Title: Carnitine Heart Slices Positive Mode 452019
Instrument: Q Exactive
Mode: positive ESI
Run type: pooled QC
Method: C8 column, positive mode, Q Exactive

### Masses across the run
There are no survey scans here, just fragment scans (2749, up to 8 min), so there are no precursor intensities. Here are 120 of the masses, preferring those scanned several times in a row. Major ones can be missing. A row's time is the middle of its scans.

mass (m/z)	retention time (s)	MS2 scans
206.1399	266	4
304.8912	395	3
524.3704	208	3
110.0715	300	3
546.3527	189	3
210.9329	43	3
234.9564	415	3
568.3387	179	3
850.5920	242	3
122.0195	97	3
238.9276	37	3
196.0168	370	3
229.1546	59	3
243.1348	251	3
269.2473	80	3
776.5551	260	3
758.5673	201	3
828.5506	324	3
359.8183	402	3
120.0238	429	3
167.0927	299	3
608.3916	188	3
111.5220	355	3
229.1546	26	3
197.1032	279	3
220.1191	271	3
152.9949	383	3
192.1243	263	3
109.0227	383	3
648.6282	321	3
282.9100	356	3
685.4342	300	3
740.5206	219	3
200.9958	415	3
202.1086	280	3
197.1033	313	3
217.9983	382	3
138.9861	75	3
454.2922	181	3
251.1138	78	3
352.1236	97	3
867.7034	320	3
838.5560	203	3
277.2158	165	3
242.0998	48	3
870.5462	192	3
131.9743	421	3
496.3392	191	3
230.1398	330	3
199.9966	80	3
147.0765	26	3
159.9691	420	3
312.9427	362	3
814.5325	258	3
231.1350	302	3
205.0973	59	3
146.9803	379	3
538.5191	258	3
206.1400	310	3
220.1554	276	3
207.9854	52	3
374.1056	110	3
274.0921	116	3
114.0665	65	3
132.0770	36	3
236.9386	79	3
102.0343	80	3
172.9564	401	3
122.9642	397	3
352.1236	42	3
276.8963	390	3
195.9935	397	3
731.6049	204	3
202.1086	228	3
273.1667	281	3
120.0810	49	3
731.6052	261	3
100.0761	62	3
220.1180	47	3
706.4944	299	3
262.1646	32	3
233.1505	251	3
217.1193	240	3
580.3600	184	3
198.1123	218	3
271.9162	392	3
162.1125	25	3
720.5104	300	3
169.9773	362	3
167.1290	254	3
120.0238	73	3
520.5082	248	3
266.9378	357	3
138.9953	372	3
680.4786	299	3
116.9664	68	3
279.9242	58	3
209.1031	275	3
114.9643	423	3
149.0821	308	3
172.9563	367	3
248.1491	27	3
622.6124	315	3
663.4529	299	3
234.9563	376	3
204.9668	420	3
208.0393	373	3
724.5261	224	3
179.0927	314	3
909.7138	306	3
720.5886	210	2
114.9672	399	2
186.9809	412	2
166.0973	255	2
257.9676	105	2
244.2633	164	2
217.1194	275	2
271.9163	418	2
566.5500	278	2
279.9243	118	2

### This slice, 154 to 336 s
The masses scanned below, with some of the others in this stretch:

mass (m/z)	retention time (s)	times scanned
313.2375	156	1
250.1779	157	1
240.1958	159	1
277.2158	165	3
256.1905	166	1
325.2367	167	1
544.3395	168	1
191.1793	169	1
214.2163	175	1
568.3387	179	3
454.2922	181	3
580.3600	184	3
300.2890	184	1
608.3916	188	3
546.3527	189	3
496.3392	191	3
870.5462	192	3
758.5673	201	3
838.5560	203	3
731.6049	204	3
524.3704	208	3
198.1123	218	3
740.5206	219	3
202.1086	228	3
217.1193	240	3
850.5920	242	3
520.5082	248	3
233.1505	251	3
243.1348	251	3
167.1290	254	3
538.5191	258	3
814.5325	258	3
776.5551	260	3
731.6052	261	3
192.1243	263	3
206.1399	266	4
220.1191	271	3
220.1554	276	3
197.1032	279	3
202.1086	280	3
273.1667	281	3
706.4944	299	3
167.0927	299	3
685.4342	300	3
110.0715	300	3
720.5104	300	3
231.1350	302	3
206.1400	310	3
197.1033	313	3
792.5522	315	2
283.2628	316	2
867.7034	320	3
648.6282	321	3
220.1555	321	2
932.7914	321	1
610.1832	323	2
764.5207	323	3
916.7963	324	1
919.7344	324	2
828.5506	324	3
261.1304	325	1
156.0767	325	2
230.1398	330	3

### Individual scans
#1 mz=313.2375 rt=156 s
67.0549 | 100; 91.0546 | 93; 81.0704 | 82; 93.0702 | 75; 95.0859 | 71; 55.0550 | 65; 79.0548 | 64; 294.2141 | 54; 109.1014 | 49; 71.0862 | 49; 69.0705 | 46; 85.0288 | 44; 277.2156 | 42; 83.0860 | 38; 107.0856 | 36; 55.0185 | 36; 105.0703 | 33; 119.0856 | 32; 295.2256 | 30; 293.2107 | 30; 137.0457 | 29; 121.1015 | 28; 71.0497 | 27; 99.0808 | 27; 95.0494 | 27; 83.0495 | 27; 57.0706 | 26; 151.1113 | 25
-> Formula only (level 4): C18H32O4, [M+H]+.
Peak assignments:
55.0185 C3H3O+
55.0550 C4H7+
57.0706 C4H9+
67.0549 C5H7+
69.0705 C5H9+
71.0497 C4H7O+
71.0862 C5H11+
79.0548 C6H7+
81.0704 C6H9+
83.0495 C5H7O+
83.0860 C6H11+
85.0288 C4H5O2+
91.0546 C7H7+
93.0702 C7H9+
95.0494 C6H7O+
95.0859 C7H11+
99.0808 C6H11O+
105.0703 C8H9+
107.0856 C8H11+
109.1014 C8H13+
119.0856 C9H11+
121.1015 C9H13+
151.1113 C10H15O+

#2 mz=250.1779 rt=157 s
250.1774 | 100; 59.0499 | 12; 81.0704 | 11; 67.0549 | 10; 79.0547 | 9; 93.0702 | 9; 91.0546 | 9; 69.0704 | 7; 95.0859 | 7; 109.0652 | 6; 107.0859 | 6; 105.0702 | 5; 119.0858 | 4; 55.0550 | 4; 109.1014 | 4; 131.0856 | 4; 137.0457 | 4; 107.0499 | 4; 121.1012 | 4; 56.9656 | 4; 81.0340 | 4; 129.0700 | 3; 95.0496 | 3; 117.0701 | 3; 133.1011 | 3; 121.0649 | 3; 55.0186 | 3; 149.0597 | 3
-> The ion is C13H25NNaO2+. This ion alone may not settle the call. (p = 0.90).
Peak assignments:
55.0186 C3H3O+
55.0550 C4H7+
59.0499 C3H7O+
67.0549 C5H7+
69.0704 C5H9+
79.0547 C6H7+
81.0340 C5H5O+
81.0704 C6H9+
91.0546 C7H7+
93.0702 C7H9+
95.0496 C6H7O+
95.0859 C7H11+
105.0702 C8H9+
107.0499 C7H7O+
107.0859 C8H11+
109.0652 C7H9O+
109.1014 C8H13+
117.0701 C9H9+
119.0858 C9H11+
121.0649 C8H9O+
121.1012 C9H13+
131.0856 C10H11+
133.1011 C10H13+
250.1774 precursor

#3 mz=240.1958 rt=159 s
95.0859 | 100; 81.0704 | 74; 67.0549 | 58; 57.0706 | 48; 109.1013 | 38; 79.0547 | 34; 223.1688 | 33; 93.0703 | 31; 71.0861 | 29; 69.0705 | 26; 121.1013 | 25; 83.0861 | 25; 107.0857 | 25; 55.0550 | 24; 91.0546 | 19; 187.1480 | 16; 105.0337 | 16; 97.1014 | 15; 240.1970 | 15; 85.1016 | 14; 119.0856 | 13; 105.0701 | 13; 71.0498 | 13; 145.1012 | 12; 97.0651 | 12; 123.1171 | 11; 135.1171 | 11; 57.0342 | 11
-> Likely formula C14H22O2 ([M+NH4]+, ion C14H26NO2+). (p = 0.94).
Peak assignments:
55.0550 C4H7+
57.0342 C3H5O+
57.0706 C4H9+
67.0549 C5H7+
69.0705 C5H9+
71.0498 C4H7O+
71.0861 C5H11+
79.0547 C6H7+
81.0704 C6H9+
83.0861 C6H11+
85.1016 C6H13+
91.0546 C7H7+
93.0703 C7H9+
95.0859 C7H11+
97.0651 C6H9O+
97.1014 C7H13+
105.0337 C7H5O+
105.0701 C8H9+
107.0857 C8H11+
109.1013 C8H13+
119.0856 C9H11+
121.1013 C9H13+
123.1171 C9H15+
135.1171 C10H15+
145.1012 C11H13+
187.1480 C14H19+ loss of 2 H2O + NH3
240.1970 precursor

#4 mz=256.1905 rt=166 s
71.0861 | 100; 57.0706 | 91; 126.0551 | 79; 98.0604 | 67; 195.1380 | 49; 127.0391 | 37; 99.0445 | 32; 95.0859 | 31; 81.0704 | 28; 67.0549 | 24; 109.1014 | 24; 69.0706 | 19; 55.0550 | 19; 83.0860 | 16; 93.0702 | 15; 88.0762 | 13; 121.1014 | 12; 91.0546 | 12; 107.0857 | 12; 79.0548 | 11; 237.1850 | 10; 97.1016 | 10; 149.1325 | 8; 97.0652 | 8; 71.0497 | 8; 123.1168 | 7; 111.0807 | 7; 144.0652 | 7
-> The ion is C14H26NO3+. (p = 1.00).
Peak assignments:
55.0550 C4H7+
57.0706 C4H9+
67.0549 C5H7+
69.0706 C5H9+
71.0497 C4H7O+
71.0861 C5H11+
79.0548 C6H7+
81.0704 C6H9+
83.0860 C6H11+
88.0762 C4H10NO+
91.0546 C7H7+
93.0702 C7H9+
95.0859 C7H11+
97.0652 C6H9O+
97.1016 C7H13+
98.0604 C5H8NO+
99.0445 C5H7O2+
107.0857 C8H11+
109.1014 C8H13+
111.0807 C7H11O+
121.1014 C9H13+
123.1168 C9H15+
126.0551 C6H8NO2+
127.0391 C6H7O3+
144.0652 C6H10NO3+
149.1325 C11H17+
195.1380 C12H19O2+ loss of C2H7NO

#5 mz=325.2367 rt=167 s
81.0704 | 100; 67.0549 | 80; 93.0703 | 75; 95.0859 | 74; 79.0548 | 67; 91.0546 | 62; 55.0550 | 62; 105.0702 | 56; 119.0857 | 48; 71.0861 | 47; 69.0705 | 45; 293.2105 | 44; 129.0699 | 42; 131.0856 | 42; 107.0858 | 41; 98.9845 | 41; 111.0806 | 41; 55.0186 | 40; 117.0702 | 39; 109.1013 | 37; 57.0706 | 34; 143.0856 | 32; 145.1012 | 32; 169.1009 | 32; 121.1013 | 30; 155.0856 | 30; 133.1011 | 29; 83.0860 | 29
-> The ion is C19H33O4+. (p = 1.00).
Peak assignments:
55.0186 C3H3O+
55.0550 C4H7+
57.0706 C4H9+
67.0549 C5H7+
69.0705 C5H9+
71.0861 C5H11+
79.0548 C6H7+
81.0704 C6H9+
83.0860 C6H11+
91.0546 C7H7+
93.0703 C7H9+
95.0859 C7H11+
105.0702 C8H9+
107.0858 C8H11+
109.1013 C8H13+
111.0806 C7H11O+
117.0702 C9H9+
119.0857 C9H11+
121.1013 C9H13+
129.0699 C10H9+
131.0856 C10H11+
133.1011 C10H13+
143.0856 C11H11+
145.1012 C11H13+
155.0856 C12H11+
169.1009 C13H13+

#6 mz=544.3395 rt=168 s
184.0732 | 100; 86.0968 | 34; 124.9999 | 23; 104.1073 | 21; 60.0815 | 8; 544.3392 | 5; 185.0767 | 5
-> Lipid: LPC 20:4 (C28H50NO7P, [M+H]+).
Peak assignments:
60.0815 C3H10N+
86.0968 C5H12N+
104.1073 C5H14NO+
124.9999 C2H6O4P+
184.0732 C5H15NO4P+
544.3392 precursor

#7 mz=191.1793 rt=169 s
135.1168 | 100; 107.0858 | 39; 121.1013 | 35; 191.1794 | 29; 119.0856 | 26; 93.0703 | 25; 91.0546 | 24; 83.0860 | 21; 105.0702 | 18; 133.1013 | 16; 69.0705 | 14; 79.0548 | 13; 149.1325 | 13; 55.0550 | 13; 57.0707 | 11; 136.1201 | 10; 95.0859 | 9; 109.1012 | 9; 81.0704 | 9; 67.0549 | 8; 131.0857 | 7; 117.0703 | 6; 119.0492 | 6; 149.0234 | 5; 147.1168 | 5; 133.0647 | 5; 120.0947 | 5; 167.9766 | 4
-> The ion is C14H23+. (p = 1.00).
Peak assignments:
55.0550 C4H7+
57.0707 C4H9+
67.0549 C5H7+
69.0705 C5H9+
79.0548 C6H7+
81.0704 C6H9+
83.0860 C6H11+
91.0546 C7H7+
93.0703 C7H9+ loss of C7H14
95.0859 C7H11+ loss of C7H12
105.0702 C8H9+ loss of C6H14
107.0858 C8H11+ loss of C6H12
109.1012 C8H13+ loss of C6H10
119.0856 C9H11+ loss of C5H12
121.1013 C9H13+ loss of C5H10
133.1013 C10H13+ loss of C4H10
135.1168 C10H15+ loss of C4H8
147.1168 C11H15+ loss of C3H8
149.1325 C11H17+ loss of C3H6
191.1794 precursor

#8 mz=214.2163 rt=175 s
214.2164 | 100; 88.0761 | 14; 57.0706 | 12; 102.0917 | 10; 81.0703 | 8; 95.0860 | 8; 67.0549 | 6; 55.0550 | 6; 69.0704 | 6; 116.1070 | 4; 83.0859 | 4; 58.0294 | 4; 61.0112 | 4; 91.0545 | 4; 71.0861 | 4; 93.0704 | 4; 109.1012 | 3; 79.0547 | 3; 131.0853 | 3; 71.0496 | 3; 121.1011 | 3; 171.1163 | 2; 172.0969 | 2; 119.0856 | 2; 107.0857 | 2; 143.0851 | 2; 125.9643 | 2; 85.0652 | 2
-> The ion is C13H28NO+. (p = 1.00).
Peak assignments:
55.0550 C4H7+
57.0706 C4H9+
58.0294 C2H4NO+
67.0549 C5H7+
69.0704 C5H9+
71.0496 C4H7O+
71.0861 C5H11+
79.0547 C6H7+
81.0703 C6H9+
83.0859 C6H11+
85.0652 C5H9O+
88.0761 C4H10NO+
93.0704 C7H9+
95.0860 C7H11+
102.0917 C5H12NO+
107.0857 C8H11+
109.1012 C8H13+
116.1070 C6H14NO+ loss of C7H14
214.2164 precursor

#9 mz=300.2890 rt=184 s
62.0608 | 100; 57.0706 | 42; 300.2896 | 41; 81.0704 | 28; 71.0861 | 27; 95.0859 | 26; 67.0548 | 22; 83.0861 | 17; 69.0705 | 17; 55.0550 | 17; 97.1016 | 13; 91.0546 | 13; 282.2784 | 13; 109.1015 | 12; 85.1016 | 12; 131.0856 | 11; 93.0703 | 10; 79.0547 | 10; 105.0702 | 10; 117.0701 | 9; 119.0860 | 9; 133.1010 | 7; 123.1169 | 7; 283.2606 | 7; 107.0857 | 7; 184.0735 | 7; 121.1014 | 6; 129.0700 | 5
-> Lipid: NAE 16:0 (C18H37NO2, [M+H]+).
Peak assignments:
55.0550 C4H7+
57.0706 C4H9+
62.0608 C2H8NO+
67.0548 C5H7+
69.0705 C5H9+
71.0861 C5H11+
79.0547 C6H7+
81.0704 C6H9+
83.0861 C6H11+
85.1016 C6H13+
91.0546 C7H7+
93.0703 C7H9+
95.0859 C7H11+
97.1016 C7H13+
105.0702 C8H9+
107.0857 C8H11+
109.1015 C8H13+
119.0860 C9H11+
121.1014 C9H13+
123.1169 C9H15+
133.1010 C10H13+
300.2896 precursor

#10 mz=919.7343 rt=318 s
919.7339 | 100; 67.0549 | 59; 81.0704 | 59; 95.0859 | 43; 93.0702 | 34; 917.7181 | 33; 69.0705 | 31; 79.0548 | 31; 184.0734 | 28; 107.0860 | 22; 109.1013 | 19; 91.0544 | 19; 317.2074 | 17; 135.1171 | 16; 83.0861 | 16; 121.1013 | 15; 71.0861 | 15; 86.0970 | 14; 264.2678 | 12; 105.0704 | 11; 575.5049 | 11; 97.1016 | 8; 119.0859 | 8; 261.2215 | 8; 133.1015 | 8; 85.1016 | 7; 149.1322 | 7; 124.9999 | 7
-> By mass alone: 149.1322 C11H17+, 135.1171 C10H15+, 133.1015 C10H13+, 121.1013 C9H13+, 119.0859 C9H11+, 109.1013 C8H13+, 107.0860 C8H11+, 105.0704 C8H9+, 97.1016 C7H13+, 95.0859 C7H11+, 93.0702 C7H9+, 91.0544 C7H7+, 86.0970 C5H12N+, 85.1016 C6H13+, 83.0861 C6H11+, 81.0704 C6H9+, 79.0548 C6H7+, 71.0861 C5H11+, 69.0705 C5H9+, 67.0549 C5H7+. Commonly read as 91.0544 (benzyl or tropylium), though other structures fit. No formula scored well. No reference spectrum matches.

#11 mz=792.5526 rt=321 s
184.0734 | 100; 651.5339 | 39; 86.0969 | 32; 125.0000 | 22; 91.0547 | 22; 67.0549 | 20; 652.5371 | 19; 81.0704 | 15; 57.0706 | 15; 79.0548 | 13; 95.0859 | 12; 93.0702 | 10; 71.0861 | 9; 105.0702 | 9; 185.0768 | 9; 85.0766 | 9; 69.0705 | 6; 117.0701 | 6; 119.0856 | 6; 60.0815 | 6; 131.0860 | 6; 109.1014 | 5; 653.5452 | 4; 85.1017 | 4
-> Tentative composition C45H79NO8P+. (p = 0.85).
Peak assignments:
57.0706 C4H9+
60.0815 C3H10N+
67.0549 C5H7+
69.0705 C5H9+
71.0861 C5H11+
79.0548 C6H7+
81.0704 C6H9+
85.1017 C6H13+
86.0969 C5H12N+
91.0547 C7H7+
93.0702 C7H9+
95.0859 C7H11+
105.0702 C8H9+
109.1014 C8H13+
117.0701 C9H9+
119.0856 C9H11+
125.0000 C2H6O4P+
131.0860 C10H11+
184.0734 C5H15NO4P+

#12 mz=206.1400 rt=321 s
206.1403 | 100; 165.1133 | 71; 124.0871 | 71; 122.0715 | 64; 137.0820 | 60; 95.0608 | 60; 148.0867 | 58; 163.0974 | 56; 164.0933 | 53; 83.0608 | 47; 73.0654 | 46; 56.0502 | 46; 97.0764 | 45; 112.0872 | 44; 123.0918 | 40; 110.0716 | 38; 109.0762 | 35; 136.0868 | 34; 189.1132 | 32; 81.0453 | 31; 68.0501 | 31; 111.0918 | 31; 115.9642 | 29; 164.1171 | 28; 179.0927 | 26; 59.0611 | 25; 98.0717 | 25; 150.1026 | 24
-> Tentative composition C10H16N5+. (p = 0.68).
Peak assignments:
56.0502 C3H6N+
59.0611 C2H7N2+
68.0501 C4H6N+
81.0453 C4H5N2+
83.0608 C4H7N2+
95.0608 C5H7N2+
97.0764 C5H9N2+
98.0717 C4H8N3+
109.0762 C6H9N2+ loss of C4H7N3
110.0716 C5H8N3+ loss of C5H8N2
111.0918 C6H11N2+ loss of C4H5N3
112.0872 C5H10N3+ loss of C5H6N2
122.0715 C6H8N3+ loss of C4H8N2
123.0918 C7H11N2+ loss of C3H5N3
124.0871 C6H10N3+ loss of C4H6N2
136.0868 C7H10N3+ loss of C3H6N2
137.0820 C6H9N4+ loss of C4H7N
148.0867 C8H10N3+ loss of C2H6N2
150.1026 C8H12N3+ loss of C2H4N2
163.0974 C8H11N4+ loss of C2H5N
164.0933 C7H10N5+ loss of C3H6
165.1133 C8H13N4+ loss of C2H3N
189.1132 C10H13N4+ loss of NH3
206.1403 precursor

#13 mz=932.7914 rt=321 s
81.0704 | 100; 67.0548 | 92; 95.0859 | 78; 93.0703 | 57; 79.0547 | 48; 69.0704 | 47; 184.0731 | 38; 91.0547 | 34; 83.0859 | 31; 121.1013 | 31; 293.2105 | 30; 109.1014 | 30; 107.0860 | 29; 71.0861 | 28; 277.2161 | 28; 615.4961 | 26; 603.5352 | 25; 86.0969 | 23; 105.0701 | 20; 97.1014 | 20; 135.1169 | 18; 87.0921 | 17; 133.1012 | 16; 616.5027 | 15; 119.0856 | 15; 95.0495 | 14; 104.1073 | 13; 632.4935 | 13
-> By mass alone: 135.1169 C10H15+, 133.1012 C10H13+, 121.1013 C9H13+, 119.0856 C9H11+, 109.1014 C8H13+, 107.0860 C8H11+, 105.0701 C8H9+, 104.1073 C5H14NO+, 97.1014 C7H13+, 95.0859 C7H11+, 95.0495 C6H7O+, 93.0703 C7H9+, 91.0547 C7H7+, 87.0921 C4H11N2+, 86.0969 C5H12N+, 83.0859 C6H11+, 81.0704 C6H9+, 79.0547 C6H7+, 71.0861 C5H11+, 69.0704 C5H9+, 67.0548 C5H7+. Commonly read as 91.0547 (benzyl or tropylium), though other structures fit. No formula scored well. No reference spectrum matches.

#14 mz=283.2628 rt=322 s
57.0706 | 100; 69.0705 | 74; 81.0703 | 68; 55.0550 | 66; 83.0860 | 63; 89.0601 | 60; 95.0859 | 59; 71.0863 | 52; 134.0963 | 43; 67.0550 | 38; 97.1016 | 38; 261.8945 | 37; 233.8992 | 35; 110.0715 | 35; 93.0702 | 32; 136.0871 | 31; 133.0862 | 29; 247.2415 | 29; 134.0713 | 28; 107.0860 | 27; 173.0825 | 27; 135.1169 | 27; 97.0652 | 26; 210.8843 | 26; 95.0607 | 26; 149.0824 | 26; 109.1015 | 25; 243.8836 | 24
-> Likely formula C18H34O2 ([M+H]+, ion C18H35O2+). (p = 0.79).
Peak assignments:
55.0550 C4H7+
57.0706 C4H9+
67.0550 C5H7+
69.0705 C5H9+
71.0863 C5H11+
81.0703 C6H9+
83.0860 C6H11+
93.0702 C7H9+
95.0859 C7H11+
97.0652 C6H9O+
97.1016 C7H13+
107.0860 C8H11+
109.1015 C8H13+
135.1169 C10H15+

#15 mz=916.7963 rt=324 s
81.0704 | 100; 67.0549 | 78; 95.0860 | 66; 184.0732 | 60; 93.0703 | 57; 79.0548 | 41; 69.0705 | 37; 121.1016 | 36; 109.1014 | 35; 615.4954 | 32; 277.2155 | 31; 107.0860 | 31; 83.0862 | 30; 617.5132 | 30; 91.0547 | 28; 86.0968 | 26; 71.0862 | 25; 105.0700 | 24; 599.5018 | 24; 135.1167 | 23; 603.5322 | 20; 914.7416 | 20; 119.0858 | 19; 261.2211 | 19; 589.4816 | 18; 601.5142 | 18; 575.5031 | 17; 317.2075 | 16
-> By mass alone: 135.1167 C10H15+, 121.1016 C9H13+, 119.0858 C9H11+, 109.1014 C8H13+, 107.0860 C8H11+, 105.0700 C8H9+, 95.0860 C7H11+, 93.0703 C7H9+, 91.0547 C7H7+, 86.0968 C5H12N+, 83.0862 C6H11+, 81.0704 C6H9+, 79.0548 C6H7+, 71.0862 C5H11+, 69.0705 C5H9+, 67.0549 C5H7+. Commonly read as 91.0547 (benzyl or tropylium), though other structures fit. No formula scored well. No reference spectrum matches.

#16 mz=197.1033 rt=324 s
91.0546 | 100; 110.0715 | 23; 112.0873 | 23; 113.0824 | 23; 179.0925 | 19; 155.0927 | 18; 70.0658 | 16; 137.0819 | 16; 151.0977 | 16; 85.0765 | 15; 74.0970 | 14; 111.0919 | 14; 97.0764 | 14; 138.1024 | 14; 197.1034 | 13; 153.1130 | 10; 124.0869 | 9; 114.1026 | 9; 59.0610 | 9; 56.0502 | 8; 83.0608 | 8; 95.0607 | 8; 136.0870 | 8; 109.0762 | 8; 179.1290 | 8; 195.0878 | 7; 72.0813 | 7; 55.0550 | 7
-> Likely formula C8H12N4O2 ([M+H]+, ion C8H13N4O2+). A better scan would help confirm this. (p = 0.72).
Peak assignments:
55.0550 C4H7+
56.0502 C3H6N+
59.0610 C2H7N2+
70.0658 C4H8N+
72.0813 C4H10N+
83.0608 C4H7N2+
85.0765 C4H9N2+
95.0607 C5H7N2+
97.0764 C5H9N2+
109.0762 C6H9N2+ loss of C2H4N2O2
110.0715 C5H8N3+ loss of C3H5NO2
111.0919 C6H11N2+ loss of C2H2N2O2
112.0873 C5H10N3+ loss of C3H3NO2
113.0824 C4H9N4+ loss of C4H4O2
114.1026 C5H12N3+ loss of C3HNO2
124.0869 C6H10N3+ loss of C2H3NO2
136.0870 C7H10N3+ loss of CH3NO2
137.0819 C6H9N4+ loss of C2H4O2
138.1024 C7H12N3+ loss of CHNO2
151.0977 C7H11N4+ loss of CH2O2
153.1130 C7H13N4+ loss of CO2
155.0927 C6H11N4O+ loss of C2H2O
179.0925 C8H11N4O+ loss of H2O
197.1034 precursor

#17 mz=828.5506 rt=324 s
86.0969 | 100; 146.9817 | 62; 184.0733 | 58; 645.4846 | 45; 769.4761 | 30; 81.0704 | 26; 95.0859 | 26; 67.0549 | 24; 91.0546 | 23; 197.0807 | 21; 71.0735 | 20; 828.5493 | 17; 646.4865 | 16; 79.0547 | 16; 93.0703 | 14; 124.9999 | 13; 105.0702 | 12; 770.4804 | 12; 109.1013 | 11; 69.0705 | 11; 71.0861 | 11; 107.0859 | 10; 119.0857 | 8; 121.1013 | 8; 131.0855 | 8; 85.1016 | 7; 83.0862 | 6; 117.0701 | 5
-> Likely formula C46H80NO8P ([M+Na]+, ion C46H80NNaO8P+). (p = 0.84). Class: Glycerophospholipids.
Peak assignments:
67.0549 C5H7+
69.0705 C5H9+
71.0861 C5H11+
79.0547 C6H7+
81.0704 C6H9+
83.0862 C6H11+
85.1016 C6H13+
86.0969 C5H12N+
91.0546 C7H7+
93.0703 C7H9+
95.0859 C7H11+
105.0702 C8H9+
107.0859 C8H11+
109.1013 C8H13+
117.0701 C9H9+
119.0857 C9H11+
121.1013 C9H13+
131.0855 C10H11+
146.9817 C2H5NaO4P+
197.0807 C10H13O4+
828.5493 precursor

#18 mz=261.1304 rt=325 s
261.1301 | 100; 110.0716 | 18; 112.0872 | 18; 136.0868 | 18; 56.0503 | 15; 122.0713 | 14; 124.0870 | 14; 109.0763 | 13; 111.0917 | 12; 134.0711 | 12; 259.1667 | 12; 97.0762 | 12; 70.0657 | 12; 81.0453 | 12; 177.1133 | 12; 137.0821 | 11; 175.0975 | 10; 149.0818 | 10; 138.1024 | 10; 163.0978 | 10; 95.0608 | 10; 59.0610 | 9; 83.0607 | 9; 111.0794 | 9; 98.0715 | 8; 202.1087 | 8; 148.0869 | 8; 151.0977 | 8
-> By mass alone: 148.0869 C8H10N3+, 138.1024 C7H12N3+, 136.0868 C7H10N3+, 134.0711 C7H8N3+, 124.0870 C6H10N3+, 122.0713 C6H8N3+, 111.0917 C6H11N2+, 98.0715 C4H8N3+, 97.0762 C5H9N2+, 59.0610 C2H7N2+, 56.0503 C3H6N+. Tentative formulas, best first: C8H17N6O4+ 0.19. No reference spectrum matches.

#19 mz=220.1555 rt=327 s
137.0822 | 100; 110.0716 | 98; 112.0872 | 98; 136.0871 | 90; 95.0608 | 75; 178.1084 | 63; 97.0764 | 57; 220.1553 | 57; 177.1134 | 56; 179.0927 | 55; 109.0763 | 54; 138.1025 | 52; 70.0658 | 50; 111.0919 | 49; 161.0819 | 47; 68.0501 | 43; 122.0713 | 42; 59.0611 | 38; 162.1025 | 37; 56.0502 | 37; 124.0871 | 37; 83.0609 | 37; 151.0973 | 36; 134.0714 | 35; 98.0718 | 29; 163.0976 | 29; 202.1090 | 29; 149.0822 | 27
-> Tentative composition C11H18N5+. (p = 0.52).
Peak assignments:
56.0502 C3H6N+
59.0611 C2H7N2+
68.0501 C4H6N+
70.0658 C4H8N+
83.0609 C4H7N2+
95.0608 C5H7N2+
97.0764 C5H9N2+
98.0718 C4H8N3+
109.0763 C6H9N2+
110.0716 C5H8N3+
111.0919 C6H11N2+
112.0872 C5H10N3+
122.0713 C6H8N3+ loss of C5H10N2
124.0871 C6H10N3+ loss of C5H8N2
134.0714 C7H8N3+ loss of C4H10N2
136.0871 C7H10N3+ loss of C4H8N2
137.0822 C6H9N4+ loss of C5H9N
138.1025 C7H12N3+ loss of C4H6N2
149.0822 C7H9N4+ loss of C4H9N
151.0973 C7H11N4+ loss of C4H7N
161.0819 C8H9N4+ loss of C3H9N
162.1025 C9H12N3+ loss of C2H6N2
163.0976 C8H11N4+ loss of C3H7N
178.1084 C8H12N5+ loss of C3H6
220.1553 precursor

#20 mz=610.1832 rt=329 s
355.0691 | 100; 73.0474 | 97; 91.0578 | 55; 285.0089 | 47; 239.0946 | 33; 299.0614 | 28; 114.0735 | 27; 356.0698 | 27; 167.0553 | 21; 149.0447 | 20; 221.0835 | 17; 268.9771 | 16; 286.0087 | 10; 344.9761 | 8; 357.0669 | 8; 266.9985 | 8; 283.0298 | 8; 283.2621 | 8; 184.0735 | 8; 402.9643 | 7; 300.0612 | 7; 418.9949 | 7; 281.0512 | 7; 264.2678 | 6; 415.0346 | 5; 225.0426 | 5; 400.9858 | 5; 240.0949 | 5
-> Reads as siloxane background ion. (p = 0.95)

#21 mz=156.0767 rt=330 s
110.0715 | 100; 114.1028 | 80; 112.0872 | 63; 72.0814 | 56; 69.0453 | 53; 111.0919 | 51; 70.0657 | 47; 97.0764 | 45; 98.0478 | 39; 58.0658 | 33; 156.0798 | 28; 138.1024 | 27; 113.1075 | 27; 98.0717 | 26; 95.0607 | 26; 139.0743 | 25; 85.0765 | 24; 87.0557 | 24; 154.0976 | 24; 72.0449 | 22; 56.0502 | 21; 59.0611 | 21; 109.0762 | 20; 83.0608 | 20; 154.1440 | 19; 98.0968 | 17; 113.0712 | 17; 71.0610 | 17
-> [M+H]+ of C6H9N3O2; best candidate, uncertain: histidine, NC(Cc1c[nH]cn1)C(=O)O. (p = 0.60).
Structure candidates for C6H9N3O2 [M+H]+, most likely first:
histidine, NC(Cc1c[nH]cn1)C(=O)O, p=0.60
not listed, p=0.40
Peak assignments:
56.0502 C3H6N+
58.0658 C3H8N+ loss of C3H2N2O2
59.0611 C2H7N2+ loss of C4H3NO2
69.0453 C3H5N2+ loss of C3H5NO2
70.0657 C4H8N+ loss of C2H2N2O2
71.0610 C3H7N2+ loss of C3H3NO2
72.0449 C3H6NO+ loss of C3H4N2O
72.0814 C4H10N+ loss of C2N2O2
83.0608 C4H7N2+ loss of C2H3NO2
85.0765 C4H9N2+ loss of C2HNO2
87.0557 C3H7N2O+ loss of C3H3NO
95.0607 C5H7N2+ loss of CH3NO2
97.0764 C5H9N2+ loss of CHNO2
98.0717 C4H8N3+ loss of C2H2O2
110.0715 C5H8N3+ loss of CH2O2
112.0872 C5H10N3+ loss of CO2
113.0712 C5H9N2O+ loss of HNCO
139.0743 C6H9N3O+•

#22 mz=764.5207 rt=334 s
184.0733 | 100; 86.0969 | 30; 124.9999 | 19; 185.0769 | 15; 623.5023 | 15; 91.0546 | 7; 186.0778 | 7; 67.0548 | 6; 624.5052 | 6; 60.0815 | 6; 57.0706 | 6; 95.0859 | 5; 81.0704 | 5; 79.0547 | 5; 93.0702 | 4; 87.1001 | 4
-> Tentative composition C43H75NO8P+. (p = 0.76). Class: Glycerophospholipids.
Peak assignments:
57.0706 C4H9+
60.0815 C3H10N+
67.0548 C5H7+
79.0547 C6H7+
81.0704 C6H9+
86.0969 C5H12N+
91.0546 C7H7+
93.0702 C7H9+
95.0859 C7H11+
124.9999 C2H6O4P+
184.0733 C5H15NO4P+

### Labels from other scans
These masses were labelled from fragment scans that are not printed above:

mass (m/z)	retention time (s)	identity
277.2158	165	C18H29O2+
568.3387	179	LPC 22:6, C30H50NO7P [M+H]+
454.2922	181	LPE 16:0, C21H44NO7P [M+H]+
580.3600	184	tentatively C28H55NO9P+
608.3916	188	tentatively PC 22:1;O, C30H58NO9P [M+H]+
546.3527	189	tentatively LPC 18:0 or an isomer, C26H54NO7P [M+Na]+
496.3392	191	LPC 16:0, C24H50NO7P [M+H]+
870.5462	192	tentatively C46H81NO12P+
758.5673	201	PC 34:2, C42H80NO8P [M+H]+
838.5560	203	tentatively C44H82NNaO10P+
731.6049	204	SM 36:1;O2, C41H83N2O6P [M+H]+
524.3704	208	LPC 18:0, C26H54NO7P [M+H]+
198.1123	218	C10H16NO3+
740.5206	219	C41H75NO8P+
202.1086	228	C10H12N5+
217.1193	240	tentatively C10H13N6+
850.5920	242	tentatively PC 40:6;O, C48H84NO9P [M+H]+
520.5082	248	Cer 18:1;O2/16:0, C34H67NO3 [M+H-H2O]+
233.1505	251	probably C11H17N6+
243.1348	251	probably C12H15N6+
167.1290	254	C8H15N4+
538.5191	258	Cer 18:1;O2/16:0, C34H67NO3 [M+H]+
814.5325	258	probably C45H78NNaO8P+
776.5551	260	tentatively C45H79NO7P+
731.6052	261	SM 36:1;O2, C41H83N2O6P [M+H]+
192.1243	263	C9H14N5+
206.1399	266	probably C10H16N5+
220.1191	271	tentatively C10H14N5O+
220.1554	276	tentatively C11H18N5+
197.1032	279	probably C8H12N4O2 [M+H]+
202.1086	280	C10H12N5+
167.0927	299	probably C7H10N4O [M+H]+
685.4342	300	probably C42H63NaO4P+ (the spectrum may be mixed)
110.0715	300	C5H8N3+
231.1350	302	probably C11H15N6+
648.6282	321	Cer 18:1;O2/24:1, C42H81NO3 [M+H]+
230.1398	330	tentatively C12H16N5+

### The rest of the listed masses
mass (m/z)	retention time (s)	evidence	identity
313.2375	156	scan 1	probably C18H32O4 [M+H]+
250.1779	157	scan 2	probably C13H25NNaO2+
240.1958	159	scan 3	probably C14H22O2 [M+NH4]+
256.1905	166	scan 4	C14H26NO3+
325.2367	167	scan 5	C19H33O4+
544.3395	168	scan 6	LPC 20:4, C28H50NO7P [M+H]+
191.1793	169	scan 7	C14H23+
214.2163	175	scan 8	C13H28NO+
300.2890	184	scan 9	NAE 16:0, C18H37NO2 [M+H]+
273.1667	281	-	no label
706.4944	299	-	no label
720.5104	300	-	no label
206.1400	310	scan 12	tentatively C10H16N5+
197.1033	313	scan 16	probably C8H12N4O2 [M+H]+
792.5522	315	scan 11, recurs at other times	tentatively C45H79NO8P+ (perhaps background, or a peak's tail)
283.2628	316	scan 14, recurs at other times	probably C18H34O2 [M+H]+ (perhaps background, or a peak's tail)
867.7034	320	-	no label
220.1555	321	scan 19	tentatively C11H18N5+
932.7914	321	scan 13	no label
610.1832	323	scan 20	probably a siloxane background ion
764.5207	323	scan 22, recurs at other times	tentatively C43H75NO8P+ (perhaps background, or a peak's tail)
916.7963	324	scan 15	no label
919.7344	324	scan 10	no label
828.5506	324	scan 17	probably C46H80NO8P [M+Na]+
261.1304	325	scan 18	no label
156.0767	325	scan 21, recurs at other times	tentatively histidine, C6H9N3O2 [M+H]+ (perhaps background, or a peak's tail)